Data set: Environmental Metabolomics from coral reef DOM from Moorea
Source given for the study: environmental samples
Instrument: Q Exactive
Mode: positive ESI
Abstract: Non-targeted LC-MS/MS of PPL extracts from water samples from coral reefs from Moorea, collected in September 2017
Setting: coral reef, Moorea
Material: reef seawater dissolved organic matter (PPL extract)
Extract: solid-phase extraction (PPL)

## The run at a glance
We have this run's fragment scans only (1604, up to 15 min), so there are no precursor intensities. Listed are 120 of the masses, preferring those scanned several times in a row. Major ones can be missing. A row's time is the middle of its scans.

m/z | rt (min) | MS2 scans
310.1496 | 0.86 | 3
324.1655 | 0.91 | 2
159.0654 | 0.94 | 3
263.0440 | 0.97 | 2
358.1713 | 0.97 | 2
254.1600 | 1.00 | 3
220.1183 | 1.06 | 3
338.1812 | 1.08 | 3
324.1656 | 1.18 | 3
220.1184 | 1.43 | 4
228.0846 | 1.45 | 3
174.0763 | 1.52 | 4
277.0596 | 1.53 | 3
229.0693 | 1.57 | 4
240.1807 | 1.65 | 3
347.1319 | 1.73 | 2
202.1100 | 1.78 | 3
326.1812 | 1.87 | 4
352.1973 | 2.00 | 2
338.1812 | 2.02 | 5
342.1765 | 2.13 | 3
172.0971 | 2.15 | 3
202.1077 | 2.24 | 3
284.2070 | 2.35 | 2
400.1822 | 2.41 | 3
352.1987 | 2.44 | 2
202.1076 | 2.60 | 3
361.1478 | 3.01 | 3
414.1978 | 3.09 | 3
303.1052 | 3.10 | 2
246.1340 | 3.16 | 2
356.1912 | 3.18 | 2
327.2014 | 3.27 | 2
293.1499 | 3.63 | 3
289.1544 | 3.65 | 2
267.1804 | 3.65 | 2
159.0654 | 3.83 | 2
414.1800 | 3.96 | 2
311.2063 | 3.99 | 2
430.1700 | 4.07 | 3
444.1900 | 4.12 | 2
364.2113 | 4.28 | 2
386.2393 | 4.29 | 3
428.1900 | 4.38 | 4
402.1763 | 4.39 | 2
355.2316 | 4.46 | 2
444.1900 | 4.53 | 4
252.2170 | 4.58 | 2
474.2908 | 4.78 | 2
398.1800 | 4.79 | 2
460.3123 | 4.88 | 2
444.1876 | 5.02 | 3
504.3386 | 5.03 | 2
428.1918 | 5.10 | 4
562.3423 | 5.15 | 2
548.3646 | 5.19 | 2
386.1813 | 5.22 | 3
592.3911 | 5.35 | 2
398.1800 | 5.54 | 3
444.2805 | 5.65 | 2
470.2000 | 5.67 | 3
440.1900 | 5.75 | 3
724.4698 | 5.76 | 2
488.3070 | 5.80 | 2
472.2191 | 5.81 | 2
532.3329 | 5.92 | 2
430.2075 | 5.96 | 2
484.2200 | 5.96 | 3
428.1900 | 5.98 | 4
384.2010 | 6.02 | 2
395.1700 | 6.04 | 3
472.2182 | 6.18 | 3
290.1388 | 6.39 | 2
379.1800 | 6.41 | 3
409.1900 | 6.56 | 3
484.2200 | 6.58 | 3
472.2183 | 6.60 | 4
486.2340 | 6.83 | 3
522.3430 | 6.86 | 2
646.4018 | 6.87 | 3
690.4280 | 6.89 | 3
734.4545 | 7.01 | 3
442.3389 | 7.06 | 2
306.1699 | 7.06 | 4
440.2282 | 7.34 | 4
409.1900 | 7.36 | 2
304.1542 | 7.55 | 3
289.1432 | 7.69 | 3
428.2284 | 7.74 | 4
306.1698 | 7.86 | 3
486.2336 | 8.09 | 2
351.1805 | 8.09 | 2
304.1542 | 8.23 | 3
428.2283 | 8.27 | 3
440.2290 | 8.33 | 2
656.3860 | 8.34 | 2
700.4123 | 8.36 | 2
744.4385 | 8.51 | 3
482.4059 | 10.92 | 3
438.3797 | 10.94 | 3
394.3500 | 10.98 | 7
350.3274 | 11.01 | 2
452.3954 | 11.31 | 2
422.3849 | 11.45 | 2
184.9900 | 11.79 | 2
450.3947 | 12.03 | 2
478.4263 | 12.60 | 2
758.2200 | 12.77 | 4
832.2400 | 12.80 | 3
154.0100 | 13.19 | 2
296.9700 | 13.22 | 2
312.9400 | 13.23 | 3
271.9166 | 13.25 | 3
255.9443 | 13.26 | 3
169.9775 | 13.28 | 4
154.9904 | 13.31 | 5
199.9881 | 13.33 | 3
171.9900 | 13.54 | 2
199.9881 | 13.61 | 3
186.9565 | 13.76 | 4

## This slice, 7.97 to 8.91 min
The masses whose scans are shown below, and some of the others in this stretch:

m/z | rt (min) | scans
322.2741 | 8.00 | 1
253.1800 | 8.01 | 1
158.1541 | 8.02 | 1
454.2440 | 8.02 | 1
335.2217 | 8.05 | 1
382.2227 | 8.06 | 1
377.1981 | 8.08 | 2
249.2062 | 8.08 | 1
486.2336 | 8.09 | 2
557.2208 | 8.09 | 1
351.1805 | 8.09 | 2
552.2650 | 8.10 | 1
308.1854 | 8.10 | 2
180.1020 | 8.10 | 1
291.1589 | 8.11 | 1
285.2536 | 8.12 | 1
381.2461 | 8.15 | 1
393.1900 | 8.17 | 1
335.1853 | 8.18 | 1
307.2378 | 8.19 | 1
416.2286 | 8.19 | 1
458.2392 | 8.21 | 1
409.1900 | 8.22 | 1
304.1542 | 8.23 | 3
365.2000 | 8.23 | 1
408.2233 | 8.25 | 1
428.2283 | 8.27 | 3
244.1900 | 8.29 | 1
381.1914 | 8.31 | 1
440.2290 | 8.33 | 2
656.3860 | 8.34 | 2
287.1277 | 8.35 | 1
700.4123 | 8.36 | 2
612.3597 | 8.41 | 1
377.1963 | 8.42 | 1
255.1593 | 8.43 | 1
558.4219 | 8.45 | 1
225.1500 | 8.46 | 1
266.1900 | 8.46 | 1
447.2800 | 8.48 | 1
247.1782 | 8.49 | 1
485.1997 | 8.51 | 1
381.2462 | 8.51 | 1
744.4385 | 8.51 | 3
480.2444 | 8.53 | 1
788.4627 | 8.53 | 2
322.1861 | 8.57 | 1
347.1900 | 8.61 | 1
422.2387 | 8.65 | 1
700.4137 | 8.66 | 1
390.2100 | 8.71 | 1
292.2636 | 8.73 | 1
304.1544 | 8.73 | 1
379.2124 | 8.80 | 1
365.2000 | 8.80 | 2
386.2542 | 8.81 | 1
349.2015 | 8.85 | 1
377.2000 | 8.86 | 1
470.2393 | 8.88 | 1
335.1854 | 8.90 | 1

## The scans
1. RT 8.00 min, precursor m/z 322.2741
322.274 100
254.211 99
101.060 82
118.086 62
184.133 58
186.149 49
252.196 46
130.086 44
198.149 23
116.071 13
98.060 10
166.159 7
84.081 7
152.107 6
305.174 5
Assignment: C20H36NO2+; most likely C20H35NO2 as [M+H]+. No structure assigned. Estimated probability 0.89.
Fragment ions:
322.274: precursor
254.211: C15H28NO2+
252.196: C15H26NO2+
198.149: C11H20NO2+
186.149: C10H20NO2+
184.133: C10H18NO2+
166.159: C11H20N+
152.107: C9H14NO+
130.086: C6H12NO2+
118.086: C5H12NO2+
116.071: C5H10NO2+
101.060: C5H9O2+
98.060: C5H8NO+
84.081: C5H10N+

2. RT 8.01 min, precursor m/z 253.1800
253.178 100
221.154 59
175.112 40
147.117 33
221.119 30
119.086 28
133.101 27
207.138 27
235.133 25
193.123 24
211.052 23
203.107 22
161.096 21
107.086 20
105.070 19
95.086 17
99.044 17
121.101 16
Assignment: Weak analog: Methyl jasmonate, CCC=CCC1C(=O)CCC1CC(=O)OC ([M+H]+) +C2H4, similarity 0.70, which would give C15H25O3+. Tentative formulas, best first: C15H25O3+ 0.89. If right, neutral C15H24O3, [M+H]+. Assuming C15H25O3+: assigned product ions: 221.154 C14H21O2+, 207.138 C13H19O2+, 193.123 C12H17O2+, 175.112 C12H15O+, 147.117 C11H15+, 133.101 C10H13+, 121.101 C9H13+, 119.086 C9H11+, 107.086 C8H11+, 105.070 C8H9+, 99.044 C5H7O2+, 95.086 C7H11+. Neutral losses: CH4O to 221.154, C2H6O to 207.138.

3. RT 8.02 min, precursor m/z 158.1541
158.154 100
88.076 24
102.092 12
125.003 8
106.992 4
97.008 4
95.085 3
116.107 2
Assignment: C9H20NO+; most likely C9H19NO as [M+H]+. No structure assigned. Estimated probability 0.96.
Fragment ions:
158.154: precursor
116.107: C6H14NO+
102.092: C5H12NO+
95.085: C7H11+
88.076: C4H10NO+

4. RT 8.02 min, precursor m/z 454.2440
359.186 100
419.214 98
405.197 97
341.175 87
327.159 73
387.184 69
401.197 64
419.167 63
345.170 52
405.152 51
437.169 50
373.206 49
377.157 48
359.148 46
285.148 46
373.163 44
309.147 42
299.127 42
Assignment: C23H36NO8+; most likely C23H32O8 as [M+NH4]+. No structure assigned.

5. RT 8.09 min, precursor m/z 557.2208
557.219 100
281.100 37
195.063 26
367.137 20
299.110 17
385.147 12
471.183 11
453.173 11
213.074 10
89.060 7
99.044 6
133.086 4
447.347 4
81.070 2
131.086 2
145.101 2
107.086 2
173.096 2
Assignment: Tentatively CC(O)CC(=O)OC(C)CC(=O)OC(C)CC(=O)OC(C)CC(=O)OC(C)CC(=O)OC(C)CC(=O)O (C24H38O13, [M+Na]+). Estimated probability 0.52. Likely class: Carboxylic acids and derivatives.
Fragment ions:
557.219: precursor
453.173: C20H30NaO10+
385.147: C16H26NaO9+
367.137: C16H24NaO8+
299.110: C12H20NaO7+
281.100: C12H18NaO6+
213.074: C8H14NaO5+
195.063: C8H12NaO4+
173.096: C12H13O+
145.101: C11H13+
133.086: C6H13O3+
131.086: C10H11+
107.086: C8H11+
99.044: C5H7O2+
89.060: C4H9O2+
81.070: C6H9+
Structure candidates for C24H38O13 [M+Na]+, most likely first:
CC(O)CC(=O)OC(C)CC(=O)OC(C)CC(=O)OC(C)CC(=O)OC(C)CC(=O)OC(C)CC(=O)O, p=52%
something else, p=48%

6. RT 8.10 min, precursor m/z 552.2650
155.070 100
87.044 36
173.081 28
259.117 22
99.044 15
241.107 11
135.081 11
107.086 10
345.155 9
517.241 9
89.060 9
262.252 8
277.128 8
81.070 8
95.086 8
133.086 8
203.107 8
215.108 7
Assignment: Comes out with scan 5, and the two masses fit one molecule, C24H38O13, as [M+Na]+ there and [M+NH4]+ here. The ion is then C24H42NO13+.
Fragment ions:
345.155: C16H25O8+
277.128: C12H21O7+
259.117: C12H19O6+
241.107: C12H17O5+
215.108: C14H15O2+
203.107: C13H15O2+
173.081: C8H13O4+
155.070: C8H11O3+
135.081: C9H11O+
133.086: C6H13O3+
107.086: C8H11+
99.044: C5H7O2+
95.086: C7H11+
89.060: C4H9O2+
87.044: C4H7O2+
81.070: C6H9+
Structure candidates for C24H38O13 [M+NH4]+, most likely first:
CC(O)CC(=O)OC(C)CC(=O)OC(C)CC(=O)OC(C)CC(=O)OC(C)CC(=O)OC(C)CC(=O)O, p=50%
something else, p=50%

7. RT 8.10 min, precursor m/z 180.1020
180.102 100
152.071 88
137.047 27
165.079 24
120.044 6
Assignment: Tentatively ethyl 4-(methylamino)benzoate, CCOC(=O)c1ccc(NC)cc1 (C10H13NO2, [M+H]+). Estimated probability 0.54. Likely class: Benzene and substituted derivatives.
Fragment ions:
180.102: precursor
165.079: C9H11NO2+•
152.071: C8H10NO2+
137.047: C7H7NO2+•
120.044: C7H6NO+
Structure candidates for C10H13NO2 [M+H]+, most likely first:
ethyl 4-(methylamino)benzoate, CCOC(=O)c1ccc(NC)cc1, p=54%
something else, p=46%

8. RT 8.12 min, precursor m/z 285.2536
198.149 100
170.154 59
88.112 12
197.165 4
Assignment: Tentatively N,N'-dipentylhexanediamide, CCCCCNC(=O)CCCCC(=O)NCCCCC (C16H32N2O2, [M+H]+). Estimated probability 0.59. Likely class: Fatty Acyls.
Fragment ions:
198.149: C11H20NO2+
197.165: C11H21N2O+
170.154: C10H20NO+
88.112: C5H14N+
Structure candidates for C16H32N2O2 [M+H]+, most likely first:
N,N'-dipentylhexanediamide, CCCCCNC(=O)CCCCC(=O)NCCCCC, p=59%
N,N'-bis(3-methylbutyl)hexanediamide, CC(C)CCNC(=O)CCCCC(=O)NCCC(C)C, p=6%
something else, p=35%

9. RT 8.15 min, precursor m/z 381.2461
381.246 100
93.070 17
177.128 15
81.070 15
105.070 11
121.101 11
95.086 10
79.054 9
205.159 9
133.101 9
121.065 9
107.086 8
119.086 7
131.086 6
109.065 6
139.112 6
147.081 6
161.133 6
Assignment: Tentative formulas, best first: C22H37O3S+ 0.56. Assuming C22H37O3S+: fragments: 205.159 C14H21O+, 177.128 C12H17O+, 161.133 C12H17+, 147.081 C10H11O+, 139.112 C9H15O+, 133.101 C10H13+, 131.086 C10H11+, 121.101 C9H13+, 121.065 C8H9O+, 119.086 C9H11+, 109.065 C7H9O+, 107.086 C8H11+, 105.070 C8H9+, 95.086 C7H11+, 93.070 C7H9+, 81.070 C6H9+, 79.054 C6H7+.

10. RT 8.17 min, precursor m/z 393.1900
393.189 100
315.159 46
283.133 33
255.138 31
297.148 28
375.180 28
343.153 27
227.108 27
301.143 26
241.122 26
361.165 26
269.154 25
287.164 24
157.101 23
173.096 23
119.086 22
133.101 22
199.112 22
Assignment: C21H29O7+; most likely C21H28O7 as [M+H]+. No structure assigned. Estimated probability 0.81.
Fragment ions:
393.189: precursor
375.180: C21H27O6+
361.165: C20H25O6+
315.159: C19H23O4+
301.143: C18H21O4+
297.148: C19H21O3+
287.164: C18H23O3+
283.133: C18H19O3+
269.154: C18H21O2+
255.138: C17H19O2+
241.122: C16H17O2+
227.108: C15H15O2+
199.112: C14H15O+
173.096: C12H13O+
157.101: C12H13+
133.101: C10H13+
119.086: C9H11+

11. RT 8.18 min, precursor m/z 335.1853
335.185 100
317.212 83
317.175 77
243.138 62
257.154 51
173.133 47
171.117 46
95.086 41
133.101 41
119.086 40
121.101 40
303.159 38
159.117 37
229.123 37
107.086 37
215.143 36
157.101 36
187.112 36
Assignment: Ion formula C19H27O5+; adduct and structure open. Estimated probability 1.00.
Fragment ions:
335.185: precursor
317.175: C19H25O4+
303.159: C18H23O4+
257.154: C17H21O2+
243.138: C16H19O2+
229.123: C15H17O2+
215.143: C15H19O+
187.112: C13H15O+
173.133: C13H17+
171.117: C13H15+
159.117: C12H15+
157.101: C12H13+
133.101: C10H13+
121.101: C9H13+
119.086: C9H11+
107.086: C8H11+
95.086: C7H11+

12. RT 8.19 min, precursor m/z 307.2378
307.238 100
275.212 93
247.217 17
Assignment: Tentative formulas, best first: C18H31N2O2+ 0.65. Assuming C18H31N2O2+: peaks explained: 275.212 C17H27N2O+, 247.217 C16H27N2+. Neutral losses: CH4O to 275.212, C2H4O2 to 247.217.

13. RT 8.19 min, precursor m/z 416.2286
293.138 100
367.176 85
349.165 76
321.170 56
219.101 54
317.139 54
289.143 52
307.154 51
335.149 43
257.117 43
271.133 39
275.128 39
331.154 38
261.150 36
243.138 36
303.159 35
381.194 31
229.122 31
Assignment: C20H34NO8+; most likely C20H30O8 as [M+NH4]+. No structure assigned. Estimated probability 0.96.
Fragment ions:
367.176: C19H27O7+
349.165: C19H25O6+
335.149: C18H23O6+
331.154: C19H23O5+
321.170: C18H25O5+
317.139: C18H21O5+
307.154: C17H23O5+
303.159: C18H23O4+
289.143: C17H21O4+
271.133: C17H19O3+
219.101: C13H15O3+

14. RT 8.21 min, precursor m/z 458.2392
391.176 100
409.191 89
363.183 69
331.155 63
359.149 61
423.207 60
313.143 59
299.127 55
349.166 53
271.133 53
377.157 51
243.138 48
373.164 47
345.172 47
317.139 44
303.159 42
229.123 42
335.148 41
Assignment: Ion formula C22H36NO9+; adduct and structure open. Estimated probability 0.98.
Fragment ions:
391.176: C21H27O7+
359.149: C20H23O6+
331.155: C19H23O5+
313.143: C19H21O4+
243.138: C16H19O2+
229.123: C15H17O2+

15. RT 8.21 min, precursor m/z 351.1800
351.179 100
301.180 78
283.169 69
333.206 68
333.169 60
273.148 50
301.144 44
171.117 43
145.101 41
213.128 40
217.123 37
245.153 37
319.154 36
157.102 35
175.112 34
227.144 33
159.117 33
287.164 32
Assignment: C19H27O6+; most likely C19H26O6 as [M+H]+. No structure assigned. Estimated probability 0.84.
Fragment ions:
351.179: precursor
319.154: C18H23O5+
301.144: C18H21O4+
287.164: C18H23O3+
273.148: C17H21O3+
245.153: C16H21O2+
227.144: C16H19O+
217.123: C14H17O2+
213.128: C15H17O+
175.112: C12H15O+
171.117: C13H15+
159.117: C12H15+
157.102: C12H13+
145.101: C11H13+

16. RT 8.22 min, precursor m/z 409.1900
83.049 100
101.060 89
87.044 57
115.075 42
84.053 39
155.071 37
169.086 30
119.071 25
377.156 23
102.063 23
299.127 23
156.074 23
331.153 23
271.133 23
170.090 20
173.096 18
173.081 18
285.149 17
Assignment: By mass alone: 173.081 C8H13O4+, 169.086 C9H13O3+, 155.071 C8H11O3+, 119.071 C5H11O3+, 115.075 C6H11O2+, 101.060 C5H9O2+, 87.044 C4H7O2+, 83.049 C5H7O+.

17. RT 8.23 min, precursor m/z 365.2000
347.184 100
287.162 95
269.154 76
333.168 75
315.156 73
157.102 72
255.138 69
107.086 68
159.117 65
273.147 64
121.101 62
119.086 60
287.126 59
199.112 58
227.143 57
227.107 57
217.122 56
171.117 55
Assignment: Probably not a sample metabolite as such: calcium adduct ion, CaC16H36NO3Cl+. This scan alone may not settle the call. Estimated probability 0.69.

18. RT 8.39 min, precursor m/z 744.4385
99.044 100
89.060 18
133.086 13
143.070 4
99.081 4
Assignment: C34H66NO16+; most likely C34H62O16 as [M+NH4]+. No structure assigned. Estimated probability 0.99.
Fragment ions:
143.070: C7H11O3+
133.086: C6H13O3+
99.081: C6H11O+
99.044: C5H7O2+
89.060: C4H9O2+

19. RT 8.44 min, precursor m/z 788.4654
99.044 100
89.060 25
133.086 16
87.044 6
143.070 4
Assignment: C36H70NO17+; most likely C36H66O17 as [M+NH4]+. No structure assigned. Estimated probability 0.95.
Fragment ions:
143.070: C7H11O3+
133.086: C6H13O3+
99.044: C5H7O2+
89.060: C4H9O2+
87.044: C4H7O2+

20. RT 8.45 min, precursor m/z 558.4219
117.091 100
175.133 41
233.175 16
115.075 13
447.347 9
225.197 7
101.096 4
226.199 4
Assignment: Tentatively PPG (9), CC(O)COC(C)COC(C)COC(C)COC(C)COC(C)COC(C)COC(C)COC(C)CO (C27H56O10, [M+NH4]+). Estimated probability 0.65. Likely class: Organooxygen compounds.
Fragment ions:
233.175: C12H25O4+
175.133: C9H19O3+
117.091: C6H13O2+
115.075: C6H11O2+
101.096: C6H13O+
Structure candidates for C27H56O10 [M+NH4]+, most likely first:
PPG (9), CC(O)COC(C)COC(C)COC(C)COC(C)COC(C)COC(C)COC(C)COC(C)CO, p=65%
something else, p=35%

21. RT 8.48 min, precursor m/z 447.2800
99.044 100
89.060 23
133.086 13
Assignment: By mass alone: 133.086 C6H13O3+, 99.044 C5H7O2+, 89.060 C4H9O2+.

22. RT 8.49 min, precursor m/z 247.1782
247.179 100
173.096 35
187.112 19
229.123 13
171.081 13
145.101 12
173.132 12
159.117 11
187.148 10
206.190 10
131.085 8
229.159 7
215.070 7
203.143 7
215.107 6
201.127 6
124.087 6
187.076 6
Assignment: Ion formula probably C13H24N2NaO+. Another ion of the same compound would help confirm this.

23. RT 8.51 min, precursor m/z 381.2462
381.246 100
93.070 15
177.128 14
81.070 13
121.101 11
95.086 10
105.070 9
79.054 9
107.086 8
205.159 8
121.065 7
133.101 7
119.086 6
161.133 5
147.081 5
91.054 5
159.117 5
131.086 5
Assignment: Ion formula probably C22H37O3S+. Another ion of the same compound would help confirm this. Estimated probability 0.67.
Fragment ions:
381.246: precursor
205.159: C14H21O+
177.128: C12H17O+
161.133: C12H17+
159.117: C12H15+
147.081: C10H11O+
133.101: C10H13+
131.086: C10H11+
121.101: C9H13+
121.065: C8H9O+
119.086: C9H11+
107.086: C8H11+
105.070: C8H9+
95.086: C7H11+
93.070: C7H9+
91.054: C7H7+
81.070: C6H9+
79.054: C6H7+

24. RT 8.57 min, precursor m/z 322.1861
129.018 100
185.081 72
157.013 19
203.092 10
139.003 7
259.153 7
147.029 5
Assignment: Tentatively 1,3-Dibutyl citrate, CCCCOC(=O)CC(O)(CC(=O)OCCCC)C(=O)O or a related isomer (C14H24O7, [M+NH4]+). Estimated probability 0.51. Likely class: Carboxylic acids and derivatives.
Fragment ions:
203.092: C9H15O5+
157.013: C6H5O5+
147.029: C5H7O5+
129.018: C5H5O4+
Structure candidates for C14H24O7 [M+NH4]+, most likely first:
1,3-Dibutyl citrate, CCCCOC(=O)CC(O)(CC(=O)OCCCC)C(=O)O, p=28%
5-butoxy-3-butoxycarbonyl-3-hydroxy-5-oxopentanoic acid, CCCCOC(=O)CC(O)(CC(=O)O)C(=O)OCCCC, p=9%
something else, p=63%

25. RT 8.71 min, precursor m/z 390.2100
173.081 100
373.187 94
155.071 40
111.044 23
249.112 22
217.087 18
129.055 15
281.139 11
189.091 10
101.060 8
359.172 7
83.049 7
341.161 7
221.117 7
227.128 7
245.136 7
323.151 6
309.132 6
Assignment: By mass alone: 173.081 C8H13O4+, 155.071 C8H11O3+, 129.055 C6H9O3+, 111.044 C6H7O2+, 101.060 C5H9O2+, 83.049 C5H7O+.

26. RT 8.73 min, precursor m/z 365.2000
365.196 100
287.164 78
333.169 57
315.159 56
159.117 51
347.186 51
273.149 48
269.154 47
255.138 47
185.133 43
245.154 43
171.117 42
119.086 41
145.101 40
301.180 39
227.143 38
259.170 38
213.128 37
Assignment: Probably not a sample metabolite as such: calcium adduct ion, CaC16H36NO3Cl+. Estimated probability 0.61.

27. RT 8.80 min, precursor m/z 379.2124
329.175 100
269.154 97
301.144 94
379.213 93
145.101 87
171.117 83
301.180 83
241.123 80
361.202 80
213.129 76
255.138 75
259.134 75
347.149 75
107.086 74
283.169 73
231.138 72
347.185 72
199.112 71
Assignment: C21H31O6+; most likely C21H30O6 as [M+H]+. No structure assigned. Estimated probability 0.85.
Fragment ions:
379.213: precursor
361.202: C21H29O5+
347.185: C20H27O5+
329.175: C20H25O4+
301.180: C19H25O3+
301.144: C18H21O4+
283.169: C19H23O2+
269.154: C18H21O2+
259.134: C16H19O3+
231.138: C15H19O2+
213.129: C15H17O+
199.112: C14H15O+
171.117: C13H15+
145.101: C11H13+
107.086: C8H11+

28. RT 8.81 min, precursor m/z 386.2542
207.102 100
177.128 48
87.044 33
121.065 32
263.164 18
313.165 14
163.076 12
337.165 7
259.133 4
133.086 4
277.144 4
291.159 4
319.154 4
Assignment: [M+NH4]+ of C20H32O6, probably Cc1cc(CCC(=O)OCCOCCOCCO)cc(C(C)(C)C)c1O. Estimated probability 0.78. Likely class: Benzene and substituted derivatives.
Fragment ions:
313.165: C16H25O6+
291.159: C17H23O4+
207.102: C12H15O3+
177.128: C12H17O+
163.076: C10H11O2+
133.086: C6H13O3+
121.065: C8H9O+
87.044: C4H7O2+
Structure candidates for C20H32O6 [M+NH4]+, most likely first:
Cc1cc(CCC(=O)OCCOCCOCCO)cc(C(C)(C)C)c1O, p=78%
something else, p=22%

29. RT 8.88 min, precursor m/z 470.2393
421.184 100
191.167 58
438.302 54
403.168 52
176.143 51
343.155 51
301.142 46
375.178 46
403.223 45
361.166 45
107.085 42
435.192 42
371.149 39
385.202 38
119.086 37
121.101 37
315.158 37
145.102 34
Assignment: Ion formula C23H36NO9+; adduct and structure open. Estimated probability 1.00.
Fragment ions:
371.149: C21H23O6+
361.166: C20H25O6+
343.155: C20H23O5+
191.167: C13H21N+•
176.143: C12H18N+
145.102: C11H13+
121.101: C9H13+
119.086: C9H11+
107.085: C8H11+

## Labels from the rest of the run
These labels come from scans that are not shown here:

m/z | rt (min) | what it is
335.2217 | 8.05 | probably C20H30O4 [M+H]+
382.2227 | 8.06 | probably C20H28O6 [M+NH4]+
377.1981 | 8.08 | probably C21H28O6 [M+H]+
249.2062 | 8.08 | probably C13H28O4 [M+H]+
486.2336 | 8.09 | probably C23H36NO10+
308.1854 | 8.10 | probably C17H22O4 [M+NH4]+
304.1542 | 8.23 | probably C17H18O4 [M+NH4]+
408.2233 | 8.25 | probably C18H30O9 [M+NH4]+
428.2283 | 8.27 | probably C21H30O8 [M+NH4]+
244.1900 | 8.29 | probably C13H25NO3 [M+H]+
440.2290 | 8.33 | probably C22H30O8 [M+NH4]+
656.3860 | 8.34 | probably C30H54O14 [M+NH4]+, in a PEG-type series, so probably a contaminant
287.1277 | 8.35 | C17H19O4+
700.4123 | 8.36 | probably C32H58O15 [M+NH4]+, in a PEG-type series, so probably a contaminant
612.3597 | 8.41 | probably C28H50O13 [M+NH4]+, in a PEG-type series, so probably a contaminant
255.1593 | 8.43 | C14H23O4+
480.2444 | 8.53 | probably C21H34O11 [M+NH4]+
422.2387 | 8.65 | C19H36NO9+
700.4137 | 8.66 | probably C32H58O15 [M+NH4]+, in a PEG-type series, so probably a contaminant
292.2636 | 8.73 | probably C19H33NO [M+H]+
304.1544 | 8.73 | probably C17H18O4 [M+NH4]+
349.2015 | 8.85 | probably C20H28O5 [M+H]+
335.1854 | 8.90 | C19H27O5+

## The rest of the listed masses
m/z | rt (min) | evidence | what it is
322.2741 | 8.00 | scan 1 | probably C20H35NO2 [M+H]+
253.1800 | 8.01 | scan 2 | not assigned
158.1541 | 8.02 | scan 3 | probably C9H19NO [M+H]+
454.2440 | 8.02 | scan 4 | probably C23H32O8 [M+NH4]+
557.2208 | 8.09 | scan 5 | tentatively CC(O)CC(=O)OC(C)CC(=O)OC(C)CC(=O)OC(C)CC(=O)OC(C)CC(=O)OC(C)CC(=O)O, C24H38O13 [M+Na]+, usually a lab contaminant
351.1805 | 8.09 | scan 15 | probably C19H26O6 [M+H]+
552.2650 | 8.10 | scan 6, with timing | probably [M+NH4]+ of the molecule that gives 557.2208 (C24H38O13), usually a lab contaminant
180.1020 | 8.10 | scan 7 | tentatively ethyl 4-(methylamino)benzoate, C10H13NO2 [M+H]+
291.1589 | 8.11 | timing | probably [M+H]+ of the molecule that gives 308.1854 (C17H22O4)
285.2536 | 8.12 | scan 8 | tentatively N,N'-dipentylhexanediamide, C16H32N2O2 [M+H]+, usually a lab contaminant
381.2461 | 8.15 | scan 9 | not assigned
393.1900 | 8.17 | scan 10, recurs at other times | probably C21H28O7 [M+H]+ (perhaps background, or a peak's tail)
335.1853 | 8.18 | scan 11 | C19H27O5+
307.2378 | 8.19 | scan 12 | not assigned
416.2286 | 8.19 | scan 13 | probably C20H30O8 [M+NH4]+
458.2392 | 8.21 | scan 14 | C22H36NO9+
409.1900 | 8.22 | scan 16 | not assigned
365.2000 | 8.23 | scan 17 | probably a calcium adduct ion
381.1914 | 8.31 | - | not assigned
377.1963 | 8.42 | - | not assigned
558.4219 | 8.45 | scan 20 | tentatively PPG (9), C27H56O10 [M+NH4]+, usually a lab contaminant
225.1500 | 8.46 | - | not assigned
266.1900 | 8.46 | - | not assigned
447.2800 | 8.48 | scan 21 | not assigned
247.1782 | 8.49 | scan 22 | tentatively C13H24N2NaO+
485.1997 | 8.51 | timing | probably [M+Na]+ of the molecule that gives 480.2444 (C21H34O11)
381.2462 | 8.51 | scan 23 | tentatively C22H37O3S+
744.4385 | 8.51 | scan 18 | probably C34H62O16 [M+NH4]+, in a PEG-type series, so probably a contaminant
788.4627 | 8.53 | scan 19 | probably C36H66O17 [M+NH4]+, in a PEG-type series, so probably a contaminant
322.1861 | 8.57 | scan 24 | tentatively 1,3-Dibutyl citrate or an isomer, C14H24O7 [M+NH4]+, usually a lab contaminant
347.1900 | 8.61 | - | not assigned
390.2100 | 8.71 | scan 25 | not assigned
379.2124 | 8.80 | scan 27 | probably C21H30O6 [M+H]+
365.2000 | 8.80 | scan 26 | probably a calcium adduct ion
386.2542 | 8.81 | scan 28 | likely Cc1cc(CCC(=O)OCCOCCOCCO)cc(C(C)(C)C)c1O, C20H32O6 [M+NH4]+, usually a lab contaminant
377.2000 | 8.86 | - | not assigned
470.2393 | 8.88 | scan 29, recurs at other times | C23H36NO9+ (perhaps background, or a peak's tail)

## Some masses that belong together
- At 8.09 min, 2 masses probably come from one molecule, tentatively CC(O)CC(=O)OC(C)CC(=O)OC(C)CC(=O)OC(C)CC(=O)OC(C)CC(=O)OC(C)CC(=O)O (C24H38O13), usually a lab contaminant: 557.2208 [M+Na]+ and 552.2650 [M+NH4]+.
- At 8.10 min, 2 masses probably come from one molecule, C17H22O4: 308.1854 [M+NH4]+ and 291.1589 [M+H]+.
- At 8.53 min, 2 masses probably come from one molecule, C21H34O11: 480.2444 [M+NH4]+ and 485.1997 [M+Na]+.